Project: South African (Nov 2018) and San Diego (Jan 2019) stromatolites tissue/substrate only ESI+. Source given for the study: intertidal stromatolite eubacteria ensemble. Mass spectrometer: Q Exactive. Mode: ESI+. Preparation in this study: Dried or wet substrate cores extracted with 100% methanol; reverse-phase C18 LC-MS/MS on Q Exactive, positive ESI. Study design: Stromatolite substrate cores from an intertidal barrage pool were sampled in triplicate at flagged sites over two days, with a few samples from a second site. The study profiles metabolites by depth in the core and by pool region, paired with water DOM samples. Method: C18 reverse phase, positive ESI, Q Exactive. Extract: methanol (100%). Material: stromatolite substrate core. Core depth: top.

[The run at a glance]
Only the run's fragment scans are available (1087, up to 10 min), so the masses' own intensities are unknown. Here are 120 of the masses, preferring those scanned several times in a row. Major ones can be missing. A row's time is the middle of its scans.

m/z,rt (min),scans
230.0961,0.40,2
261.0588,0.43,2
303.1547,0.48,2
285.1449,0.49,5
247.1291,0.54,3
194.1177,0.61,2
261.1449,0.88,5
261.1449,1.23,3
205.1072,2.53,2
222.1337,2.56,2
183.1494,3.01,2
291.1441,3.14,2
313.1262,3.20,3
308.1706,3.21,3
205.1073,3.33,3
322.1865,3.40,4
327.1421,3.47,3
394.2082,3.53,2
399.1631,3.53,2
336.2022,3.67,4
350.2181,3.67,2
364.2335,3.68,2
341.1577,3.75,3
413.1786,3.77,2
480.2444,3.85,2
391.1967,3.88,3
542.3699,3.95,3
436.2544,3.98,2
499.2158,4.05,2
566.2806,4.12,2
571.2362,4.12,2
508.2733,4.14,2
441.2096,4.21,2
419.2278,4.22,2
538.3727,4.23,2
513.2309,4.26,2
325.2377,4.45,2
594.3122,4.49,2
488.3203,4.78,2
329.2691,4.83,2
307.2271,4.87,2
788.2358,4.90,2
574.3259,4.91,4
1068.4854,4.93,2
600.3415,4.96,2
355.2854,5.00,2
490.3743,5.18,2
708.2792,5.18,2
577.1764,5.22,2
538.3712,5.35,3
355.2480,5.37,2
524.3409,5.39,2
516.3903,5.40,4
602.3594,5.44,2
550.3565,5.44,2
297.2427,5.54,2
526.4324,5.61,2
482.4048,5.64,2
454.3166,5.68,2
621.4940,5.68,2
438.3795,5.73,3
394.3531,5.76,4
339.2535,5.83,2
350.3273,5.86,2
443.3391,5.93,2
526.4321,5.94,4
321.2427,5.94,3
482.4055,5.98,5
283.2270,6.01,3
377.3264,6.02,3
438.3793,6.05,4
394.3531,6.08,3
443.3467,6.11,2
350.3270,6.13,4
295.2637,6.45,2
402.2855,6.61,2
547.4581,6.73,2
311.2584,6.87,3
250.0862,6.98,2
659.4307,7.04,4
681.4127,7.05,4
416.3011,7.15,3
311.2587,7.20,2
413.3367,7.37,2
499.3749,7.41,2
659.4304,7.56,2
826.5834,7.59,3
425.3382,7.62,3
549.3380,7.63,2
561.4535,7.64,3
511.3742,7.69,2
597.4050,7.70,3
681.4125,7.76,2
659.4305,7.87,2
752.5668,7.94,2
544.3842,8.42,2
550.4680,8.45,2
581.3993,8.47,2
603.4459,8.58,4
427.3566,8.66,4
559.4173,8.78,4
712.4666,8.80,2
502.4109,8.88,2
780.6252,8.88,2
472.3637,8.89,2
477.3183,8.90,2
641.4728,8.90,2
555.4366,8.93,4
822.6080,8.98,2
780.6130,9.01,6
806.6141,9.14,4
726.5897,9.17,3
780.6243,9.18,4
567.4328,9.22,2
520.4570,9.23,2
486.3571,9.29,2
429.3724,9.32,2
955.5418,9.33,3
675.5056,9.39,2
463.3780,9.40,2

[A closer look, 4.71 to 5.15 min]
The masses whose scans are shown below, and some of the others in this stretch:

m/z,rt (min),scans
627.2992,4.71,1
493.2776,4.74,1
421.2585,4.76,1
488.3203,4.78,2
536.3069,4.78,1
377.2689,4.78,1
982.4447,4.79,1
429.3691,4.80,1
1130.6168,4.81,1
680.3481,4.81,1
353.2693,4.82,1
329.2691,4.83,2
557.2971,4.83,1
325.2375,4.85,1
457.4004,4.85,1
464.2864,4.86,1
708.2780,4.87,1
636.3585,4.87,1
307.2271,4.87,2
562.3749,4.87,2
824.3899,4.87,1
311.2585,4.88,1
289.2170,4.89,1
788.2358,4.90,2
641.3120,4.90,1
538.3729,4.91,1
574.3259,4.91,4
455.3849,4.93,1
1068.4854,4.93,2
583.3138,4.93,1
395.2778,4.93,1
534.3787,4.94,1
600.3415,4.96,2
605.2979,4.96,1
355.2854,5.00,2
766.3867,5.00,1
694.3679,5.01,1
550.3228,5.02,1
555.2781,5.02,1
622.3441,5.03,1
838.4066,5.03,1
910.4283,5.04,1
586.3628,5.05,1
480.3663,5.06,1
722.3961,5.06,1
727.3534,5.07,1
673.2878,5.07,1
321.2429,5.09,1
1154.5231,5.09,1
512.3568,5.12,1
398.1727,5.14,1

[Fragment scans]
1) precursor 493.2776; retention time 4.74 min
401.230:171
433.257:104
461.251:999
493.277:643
Ion C25H42NaO8+, likely [M+Na]+ of C25H42O8; structure open. (p = 0.99).
Fragment ions: 401.230: C22H34NaO5+; 433.257: C23H38NaO6+; 461.251: C24H38NaO7+; 493.277: precursor

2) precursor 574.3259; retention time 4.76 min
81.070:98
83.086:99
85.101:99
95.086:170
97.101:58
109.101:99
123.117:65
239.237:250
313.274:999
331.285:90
Tentatively the lipid SQMG 16:0 (C25H48O11S, [M+NH4]+). (p = 0.59).
Fragment ions: 81.070: C6H9+; 83.086: C6H11+; 85.101: C6H13+; 95.086: C7H11+; 97.101: C7H13+; 109.101: C8H13+; 123.117: C9H15+; 239.237: C16H31O+; 313.274: C19H37O3+; 331.285: C19H39O4+

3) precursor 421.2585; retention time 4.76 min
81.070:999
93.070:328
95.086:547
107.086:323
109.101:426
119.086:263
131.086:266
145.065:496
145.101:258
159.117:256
Ion C24H37O6+, likely [M+H]+ of C24H36O6; structure open. (p = 0.78).
Fragment ions: 81.070: C6H9+; 93.070: C7H9+; 95.086: C7H11+; 107.086: C8H11+; 109.101: C8H13+; 119.086: C9H11+; 131.086: C10H11+; 145.065: C10H9O+; 145.101: C11H13+; 159.117: C12H15+

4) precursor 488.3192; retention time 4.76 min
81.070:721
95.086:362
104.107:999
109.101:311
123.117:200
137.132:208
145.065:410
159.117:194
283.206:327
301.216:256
Comes out with scan 1, and together they fit one molecule, C25H42O8, as [M+Na]+ there and [M+NH4]+ here. From this scan alone: Ion formula probably C29H46NO3S+. (p = 0.57).
Fragment ions: 81.070: C6H9+; 95.086: C7H11+; 104.107: C5H14NO+; 109.101: C8H13+; 123.117: C9H15+; 137.132: C10H17+; 145.065: C10H9O+; 159.117: C12H15+; 283.206: C20H27O+; 301.216: C20H29O2+

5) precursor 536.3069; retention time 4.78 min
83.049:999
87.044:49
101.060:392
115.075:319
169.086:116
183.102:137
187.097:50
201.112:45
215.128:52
Ion C25H46NO11+, likely [M+NH4]+ of C25H42O11; structure open. (p = 0.91).
Fragment ions: 83.049: C5H7O+; 87.044: C4H7O2+; 101.060: C5H9O2+; 115.075: C6H11O2+; 169.086: C9H13O3+; 183.102: C10H15O3+; 187.097: C9H15O4+; 201.112: C10H17O4+; 215.128: C11H19O4+

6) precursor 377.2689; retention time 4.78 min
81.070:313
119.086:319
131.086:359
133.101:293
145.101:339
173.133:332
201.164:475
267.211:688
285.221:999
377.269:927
The ion is C23H37O4+. (p = 1.00).
Fragment ions: 81.070: C6H9+; 119.086: C9H11+; 131.086: C10H11+; 133.101: C10H13+; 145.101: C11H13+; 173.133: C13H17+; 201.164: C15H21+; 267.211: C20H27+; 285.221: C20H29O+; 377.269: precursor

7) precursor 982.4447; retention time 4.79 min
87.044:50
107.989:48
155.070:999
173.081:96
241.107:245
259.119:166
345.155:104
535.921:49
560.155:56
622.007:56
Ion C44H72NO23+, likely [M+NH4]+ of C44H68O23; structure open. (p = 0.86).
Structure candidates for C44H68O23 [M+NH4]+, most likely first: CC(O)CC(=O)OC(C)CC(=O)OC(C)CC(=O)OC(C)CC(=O)OC(C)CC(=O)OC(C)CC(=O)OC(C)CC(=O)OC(C)CC(=O)OC(C)CC(=O)OC(C)CC(=O)OC(C)CC(=O)O (in silico) 20%; none of these 80%
Fragment ions: 87.044: C4H7O2+; 155.070: C8H11O3+; 173.081: C8H13O4+; 241.107: C12H17O5+; 259.119: C12H19O6+; 345.155: C16H25O8+

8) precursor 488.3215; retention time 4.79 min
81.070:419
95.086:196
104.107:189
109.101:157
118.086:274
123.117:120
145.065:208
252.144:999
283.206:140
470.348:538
Elutes with scan 1, and the two masses fit one molecule, C25H42O8, as [M+Na]+ there and [M+NH4]+ here. So this ion is probably C25H46NO8+.
Fragment ions: 81.070: C6H9+; 95.086: C7H11+; 104.107: C5H14NO+; 109.101: C8H13+; 118.086: C5H12NO2+; 123.117: C9H15+; 145.065: C10H9O+; 252.144: C10H22NO6+

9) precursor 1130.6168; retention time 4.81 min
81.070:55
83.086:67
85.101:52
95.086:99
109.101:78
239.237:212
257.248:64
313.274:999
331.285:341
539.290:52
Tentatively the lipid SQMG 16:0 (C25H48O11S, [2M+NH4]+). Another ion of the same compound would help confirm this. (p = 0.55).
Fragment ions: 81.070: C6H9+; 83.086: C6H11+; 85.101: C6H13+; 95.086: C7H11+; 109.101: C8H13+; 239.237: C16H31O+; 257.248: C16H33O2+; 313.274: C19H37O3+; 331.285: C19H39O4+

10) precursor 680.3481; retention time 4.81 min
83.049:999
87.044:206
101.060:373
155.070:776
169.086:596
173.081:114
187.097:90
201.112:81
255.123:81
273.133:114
Ion C31H54NO15+, likely [M+NH4]+ of C31H50O15; structure open. (p = 0.99).
Fragment ions: 83.049: C5H7O+; 87.044: C4H7O2+; 101.060: C5H9O2+; 155.070: C8H11O3+; 169.086: C9H13O3+; 173.081: C8H13O4+; 187.097: C9H15O4+; 201.112: C10H17O4+; 255.123: C13H19O5+; 273.133: C13H21O6+

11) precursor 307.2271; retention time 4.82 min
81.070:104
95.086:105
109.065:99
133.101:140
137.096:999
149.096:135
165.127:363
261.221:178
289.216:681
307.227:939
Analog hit: FA 18:2;O3 | [M+H-2H2O]+ | delta +14.0157 | +CH2. Ion formula C19H31O3+. Treat the relationship as a lead only.
Fragment ions: 81.070: C6H9+; 95.086: C7H11+; 109.065: C7H9O+; 133.101: C10H13+; 137.096: C9H13O+; 149.096: C10H13O+; 165.127: C11H17O+; 261.221: C18H29O+; 289.216: C19H29O2+; 307.227: precursor

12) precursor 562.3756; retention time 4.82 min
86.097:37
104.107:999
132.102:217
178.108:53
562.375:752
[M+H]+ of C32H51NO7; a weak lead is LDGCC 22:6, CCC=CCC=CCC=CCC=CCC=CCC=CCCC(=O)OCC(O)COC(OCC[N+](C)(C)C)C(=O)[O-] or something close to it. (p = 0.66). Class: Glycerolipids.
Fragment ions: 104.107: C5H14NO+; 132.102: C6H14NO2+; 178.108: C7H16NO4+; 562.375: precursor

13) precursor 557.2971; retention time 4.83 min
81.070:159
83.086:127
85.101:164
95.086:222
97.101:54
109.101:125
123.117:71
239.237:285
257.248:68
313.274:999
Appears at about the same time as scan 2, and the two masses fit one molecule, C25H48O11S, as [M+NH4]+ there and [M+H]+ here. The ion is then C25H49O11S+.
Fragment ions: 81.070: C6H9+; 83.086: C6H11+; 85.101: C6H13+; 95.086: C7H11+; 97.101: C7H13+; 109.101: C8H13+; 123.117: C9H15+; 239.237: C16H31O+; 257.248: C16H33O2+; 313.274: C19H37O3+

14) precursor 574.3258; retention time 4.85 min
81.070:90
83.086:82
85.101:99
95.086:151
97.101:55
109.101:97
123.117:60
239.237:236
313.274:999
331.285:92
Tentatively the lipid SQMG 16:0 (C25H48O11S, [M+NH4]+). (p = 0.59).
Fragment ions: 81.070: C6H9+; 83.086: C6H11+; 85.101: C6H13+; 95.086: C7H11+; 97.101: C7H13+; 109.101: C8H13+; 123.117: C9H15+; 239.237: C16H31O+; 313.274: C19H37O3+; 331.285: C19H39O4+

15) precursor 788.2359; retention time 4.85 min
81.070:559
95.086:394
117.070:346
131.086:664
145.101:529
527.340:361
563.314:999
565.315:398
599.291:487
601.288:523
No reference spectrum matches. No confident formula. Fragments with one fitting formula: 145.101 C11H13+, 131.086 C10H11+, 117.070 C9H9+, 95.086 C7H11+, 81.070 C6H9+.

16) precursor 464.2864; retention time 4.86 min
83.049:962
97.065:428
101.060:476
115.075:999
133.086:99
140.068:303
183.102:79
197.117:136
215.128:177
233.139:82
Ion C22H42NO9+, likely [M+NH4]+ of C22H38O9; structure open. (p = 0.95).
Fragment ions: 83.049: C5H7O+; 97.065: C6H9O+; 101.060: C5H9O2+; 115.075: C6H11O2+; 133.086: C6H13O3+; 183.102: C10H15O3+; 197.117: C11H17O3+; 215.128: C11H19O4+; 233.139: C11H21O5+

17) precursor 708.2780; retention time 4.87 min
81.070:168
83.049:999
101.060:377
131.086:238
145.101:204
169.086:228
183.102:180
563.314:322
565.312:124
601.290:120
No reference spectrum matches. No confident formula. Fragments with one fitting formula: 145.101 C11H13+, 131.086 C10H11+, 101.060 C5H9O2+, 83.049 C5H7O+, 81.070 C6H9+.

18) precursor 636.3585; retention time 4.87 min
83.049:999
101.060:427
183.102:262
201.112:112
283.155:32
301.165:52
Ion C30H54NO13+, likely [M+NH4]+ of C30H50O13; structure open. (p = 0.83).
Fragment ions: 83.049: C5H7O+; 101.060: C5H9O2+; 183.102: C10H15O3+; 201.112: C10H17O4+; 301.165: C15H25O6+

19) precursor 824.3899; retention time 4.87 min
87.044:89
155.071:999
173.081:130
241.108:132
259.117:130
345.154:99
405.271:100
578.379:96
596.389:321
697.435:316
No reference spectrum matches. No confident formula. Fragments with one fitting formula: 155.071 C8H11O3+, 87.044 C4H7O2+.

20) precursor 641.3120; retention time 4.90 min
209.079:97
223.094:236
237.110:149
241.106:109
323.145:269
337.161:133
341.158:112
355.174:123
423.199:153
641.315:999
Elutes with scan 18, and the two masses fit one molecule, C30H50O13, as [M+NH4]+ there and [M+Na]+ here. The ion is then C30H50NaO13+.
Fragment ions: 209.079: C9H14NaO4+; 223.094: C10H16NaO4+; 237.110: C11H18NaO4+; 241.106: C10H18NaO5+; 323.145: C24H19O+; 337.161: C16H26NaO6+; 423.199: C20H32NaO8+; 641.315: precursor

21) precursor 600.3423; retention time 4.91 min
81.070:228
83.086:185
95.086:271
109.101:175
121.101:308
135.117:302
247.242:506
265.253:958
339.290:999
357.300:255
Tentatively the lipid SQMG 18:1 (C27H50O11S, [M+NH4]+). (p = 0.57).
Fragment ions: 81.070: C6H9+; 83.086: C6H11+; 95.086: C7H11+; 109.101: C8H13+; 121.101: C9H13+; 135.117: C10H15+; 247.242: C18H31+; 265.253: C18H33O+; 339.290: C21H39O3+; 357.300: C21H41O4+

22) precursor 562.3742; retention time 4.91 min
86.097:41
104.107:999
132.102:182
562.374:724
[M+H]+ of C32H51NO7; a weak lead is LDGCC 22:6, CCC=CCC=CCC=CCC=CCC=CCC=CCCC(=O)OCC(O)COC(OCC[N+](C)(C)C)C(=O)[O-] or something close to it. (p = 0.67). Class: Glycerolipids.
Fragment ions: 86.097: C5H12N+; 104.107: C5H14NO+; 132.102: C6H14NO2+; 562.374: precursor

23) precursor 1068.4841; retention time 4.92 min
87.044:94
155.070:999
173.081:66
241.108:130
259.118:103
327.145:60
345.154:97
Ion C48H78NO25+, likely [M+NH4]+ of C48H74O25; structure open. (p = 0.90). Class: Carboxylic acids and derivatives.
Structure candidates for C48H74O25 [M+NH4]+, most likely first: CC(O)CC(=O)OC(C)CC(=O)OC(C)CC(=O)OC(C)CC(=O)OC(C)CC(=O)OC(C)CC(=O)OC(C)CC(=O)OC(C)CC(=O)OC(C)CC(=O)OC(C)CC(=O)OC(C)CC(=O)OC(C)CC(=O)O (in silico) 21%; none of these 79%
Fragment ions: 87.044: C4H7O2+; 155.070: C8H11O3+; 173.081: C8H13O4+; 241.108: C12H17O5+; 259.118: C12H19O6+; 327.145: C16H23O7+; 345.154: C16H25O8+

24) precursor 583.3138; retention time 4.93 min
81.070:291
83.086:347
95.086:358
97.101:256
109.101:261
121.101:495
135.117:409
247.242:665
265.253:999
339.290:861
Elutes with scan 21, and the two masses fit one molecule, C27H50O11S, as [M+NH4]+ there and [M+H]+ here. Tentatively the lipid SQMG 18:1 (C27H50O11S, [M+H]+). (p = 0.55).
Fragment ions: 81.070: C6H9+; 83.086: C6H11+; 95.086: C7H11+; 97.101: C7H13+; 109.101: C8H13+; 121.101: C9H13+; 135.117: C10H15+; 247.242: C18H31+; 265.253: C18H33O+; 339.290: C21H39O3+

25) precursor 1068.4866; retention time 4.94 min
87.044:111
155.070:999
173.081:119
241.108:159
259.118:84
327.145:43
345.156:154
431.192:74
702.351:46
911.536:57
Ion C48H78NO25+, likely [M+NH4]+ of C48H74O25; structure open. (p = 0.90). Class: Carboxylic acids and derivatives.
Structure candidates for C48H74O25 [M+NH4]+, most likely first: CC(O)CC(=O)OC(C)CC(=O)OC(C)CC(=O)OC(C)CC(=O)OC(C)CC(=O)OC(C)CC(=O)OC(C)CC(=O)OC(C)CC(=O)OC(C)CC(=O)OC(C)CC(=O)OC(C)CC(=O)OC(C)CC(=O)O (in silico) 21%; none of these 79%
Fragment ions: 87.044: C4H7O2+; 155.070: C8H11O3+; 173.081: C8H13O4+; 241.108: C12H17O5+; 259.118: C12H19O6+; 327.145: C16H23O7+; 345.156: C16H25O8+; 431.192: C20H31O10+

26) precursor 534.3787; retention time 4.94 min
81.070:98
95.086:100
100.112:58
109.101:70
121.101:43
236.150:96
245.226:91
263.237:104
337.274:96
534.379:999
[M+H]+ of LDGTS 21:5, C31H51NO6 (rule-based lipid annotation).
Fragment ions: 81.070: C6H9+; 95.086: C7H11+; 100.112: C6H14N+; 109.101: C8H13+; 121.101: C9H13+; 236.150: C10H22NO5+; 245.226: C18H29+; 263.237: C18H31O+; 337.274: C21H37O3+; 534.379: precursor

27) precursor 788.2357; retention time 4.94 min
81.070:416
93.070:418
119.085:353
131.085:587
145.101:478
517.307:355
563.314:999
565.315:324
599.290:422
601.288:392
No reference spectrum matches. No confident formula. Fragments with one fitting formula: 145.101 C11H13+, 131.085 C10H11+, 119.085 C9H11+, 93.070 C7H9+, 81.070 C6H9+.

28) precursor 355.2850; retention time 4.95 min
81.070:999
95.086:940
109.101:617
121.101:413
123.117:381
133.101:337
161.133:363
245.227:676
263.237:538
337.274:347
Ion C21H39O4+, likely [M+H]+ of C21H38O4; structure open. (p = 0.95).
Fragment ions: 81.070: C6H9+; 95.086: C7H11+; 109.101: C8H13+; 121.101: C9H13+; 123.117: C9H15+; 133.101: C10H13+; 161.133: C12H17+; 245.227: C18H29+; 263.237: C18H31O+; 337.274: C21H37O3+

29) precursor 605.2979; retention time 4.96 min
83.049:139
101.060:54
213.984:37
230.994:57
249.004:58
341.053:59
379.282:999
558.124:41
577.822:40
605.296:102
Appears at about the same time as scan 21, and the two masses fit one molecule, C27H50O11S, as [M+NH4]+ there and [M+Na]+ here. That would make the ion C27H50NaO11S+.
Fragment ions: 83.049: C5H7O+; 101.060: C5H9O2+; 341.053: C11H17O10S+; 379.282: C21H40NaO4+; 605.296: precursor

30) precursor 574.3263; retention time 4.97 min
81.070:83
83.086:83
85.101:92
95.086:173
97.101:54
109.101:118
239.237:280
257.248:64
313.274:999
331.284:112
Tentatively the lipid SQMG 16:0 (C25H48O11S, [M+NH4]+). (p = 0.59).
Fragment ions: 81.070: C6H9+; 83.086: C6H11+; 85.101: C6H13+; 95.086: C7H11+; 97.101: C7H13+; 109.101: C8H13+; 239.237: C16H31O+; 257.248: C16H33O2+; 313.274: C19H37O3+; 331.284: C19H39O4+

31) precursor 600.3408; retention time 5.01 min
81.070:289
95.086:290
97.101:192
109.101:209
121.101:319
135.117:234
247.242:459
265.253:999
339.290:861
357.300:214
Tentatively the lipid SQMG 18:1 (C27H50O11S, [M+NH4]+). (p = 0.57).
Fragment ions: 81.070: C6H9+; 95.086: C7H11+; 97.101: C7H13+; 109.101: C8H13+; 121.101: C9H13+; 135.117: C10H15+; 247.242: C18H31+; 265.253: C18H33O+; 339.290: C21H39O3+; 357.300: C21H41O4+

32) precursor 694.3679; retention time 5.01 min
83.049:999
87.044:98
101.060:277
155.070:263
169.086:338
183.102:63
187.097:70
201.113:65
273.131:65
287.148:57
Ion C32H56NO15+, likely [M+NH4]+ of C32H52O15; structure open. (p = 0.98). Class: Carboxylic acids and derivatives.
Fragment ions: 83.049: C5H7O+; 87.044: C4H7O2+; 101.060: C5H9O2+; 155.070: C8H11O3+; 169.086: C9H13O3+; 183.102: C10H15O3+; 187.097: C9H15O4+; 201.113: C10H17O4+; 287.148: C14H23O6+

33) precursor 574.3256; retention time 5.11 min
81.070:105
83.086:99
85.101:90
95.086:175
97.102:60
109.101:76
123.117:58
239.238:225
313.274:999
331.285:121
Tentatively the lipid SQMG 16:0 (C25H48O11S, [M+NH4]+). (p = 0.59).
Fragment ions: 81.070: C6H9+; 83.086: C6H11+; 85.101: C6H13+; 95.086: C7H11+; 97.102: C7H13+; 109.101: C8H13+; 123.117: C9H15+; 239.238: C16H31O+; 313.274: C19H37O3+; 331.285: C19H39O4+

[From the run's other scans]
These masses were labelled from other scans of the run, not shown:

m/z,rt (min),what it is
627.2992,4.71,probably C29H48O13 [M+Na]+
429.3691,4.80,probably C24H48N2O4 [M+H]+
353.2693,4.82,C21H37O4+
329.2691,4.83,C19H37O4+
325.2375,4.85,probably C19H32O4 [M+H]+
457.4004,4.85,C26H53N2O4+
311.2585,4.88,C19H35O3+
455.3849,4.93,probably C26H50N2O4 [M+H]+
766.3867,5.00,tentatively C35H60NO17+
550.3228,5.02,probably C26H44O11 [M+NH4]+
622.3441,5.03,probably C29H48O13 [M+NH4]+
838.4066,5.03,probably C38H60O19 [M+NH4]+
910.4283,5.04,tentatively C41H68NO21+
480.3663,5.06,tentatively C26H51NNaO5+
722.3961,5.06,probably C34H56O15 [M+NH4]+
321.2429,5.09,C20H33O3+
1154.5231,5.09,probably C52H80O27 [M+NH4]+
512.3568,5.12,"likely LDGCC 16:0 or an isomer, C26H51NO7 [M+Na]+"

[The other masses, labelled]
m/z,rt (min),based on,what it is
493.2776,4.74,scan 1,probably C25H42O8 [M+Na]+
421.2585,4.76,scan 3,probably C24H36O6 [M+H]+
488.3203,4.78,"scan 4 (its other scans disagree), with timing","tentatively C29H46NO3S+, though it may just be [M+NH4]+ of the molecule that gives 493.2776 (C25H42O8)"
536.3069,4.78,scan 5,probably C25H42O11 [M+NH4]+
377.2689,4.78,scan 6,C23H37O4+
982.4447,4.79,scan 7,probably C44H68O23 [M+NH4]+
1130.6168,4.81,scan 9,"tentatively SQMG 16:0, C25H48O11S [2M+NH4]+"
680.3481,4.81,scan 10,probably C31H50O15 [M+NH4]+
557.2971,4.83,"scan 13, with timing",probably [M+H]+ of the molecule that gives 574.3259 (tentatively SQMG 16:0)
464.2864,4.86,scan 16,probably C22H38O9 [M+NH4]+
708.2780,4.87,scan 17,unknown
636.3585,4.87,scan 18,probably C30H50O13 [M+NH4]+
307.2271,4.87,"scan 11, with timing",probably [M+H-H2O]+ of the molecule that gives 325.2375 (C19H32O4)
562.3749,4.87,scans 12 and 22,"tentatively LDGCC 22:6 or an isomer, C32H51NO7 [M+H]+"
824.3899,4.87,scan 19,unknown
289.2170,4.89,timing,probably [M+H-2H2O]+ of the molecule that gives 325.2375 (C19H32O4)
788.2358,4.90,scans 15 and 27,unknown
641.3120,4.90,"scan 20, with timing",probably [M+Na]+ of the molecule that gives 636.3585 (C30H50O13)
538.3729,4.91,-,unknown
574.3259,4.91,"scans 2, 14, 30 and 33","tentatively SQMG 16:0, C25H48O11S [M+NH4]+"
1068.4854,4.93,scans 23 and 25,probably C48H74O25 [M+NH4]+
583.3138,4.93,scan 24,"tentatively SQMG 18:1, C27H50O11S [M+H]+"
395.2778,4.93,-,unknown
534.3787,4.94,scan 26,"LDGTS 21:5, C31H51NO6 [M+H]+"
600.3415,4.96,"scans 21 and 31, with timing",probably [M+NH4]+ of the molecule that gives 583.3138 (tentatively SQMG 18:1)
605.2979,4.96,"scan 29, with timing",probably [M+Na]+ of the molecule that gives 583.3138 (tentatively SQMG 18:1)
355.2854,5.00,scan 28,probably C21H38O4 [M+H]+
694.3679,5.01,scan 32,probably C32H52O15 [M+NH4]+
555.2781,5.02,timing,probably [M+Na]+ of the molecule that gives 550.3228 (C26H44O11)
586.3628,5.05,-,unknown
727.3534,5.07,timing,probably [M+Na]+ of the molecule that gives 722.3961 (C34H56O15)
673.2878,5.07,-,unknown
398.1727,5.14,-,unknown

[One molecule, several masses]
- At 4.85 min, 3 masses probably come from one molecule, C19H32O4: 325.2375 [M+H]+, 307.2271 [M+H-H2O]+ and 289.2170 [M+H-2H2O]+.
- At 4.87 min, 2 masses probably come from one molecule, C30H50O13: 636.3585 [M+NH4]+ and 641.3120 [M+Na]+.
- At 4.91 min, 2 masses probably come from one molecule, tentatively SQMG 16:0 (C25H48O11S): 574.3259 [M+NH4]+ and 557.2971 [M+H]+.
- At 4.93 min, 3 masses probably come from one molecule, tentatively SQMG 18:1 (C27H50O11S): 583.3138 [M+H]+, 605.2979 [M+Na]+ and 600.3415 [M+NH4]+.
- At 5.02 min, 2 masses probably come from one molecule, C26H44O11: 550.3228 [M+NH4]+ and 555.2781 [M+Na]+.
- At 5.06 min, 2 masses probably come from one molecule, C34H56O15: 722.3961 [M+NH4]+ and 727.3534 [M+Na]+.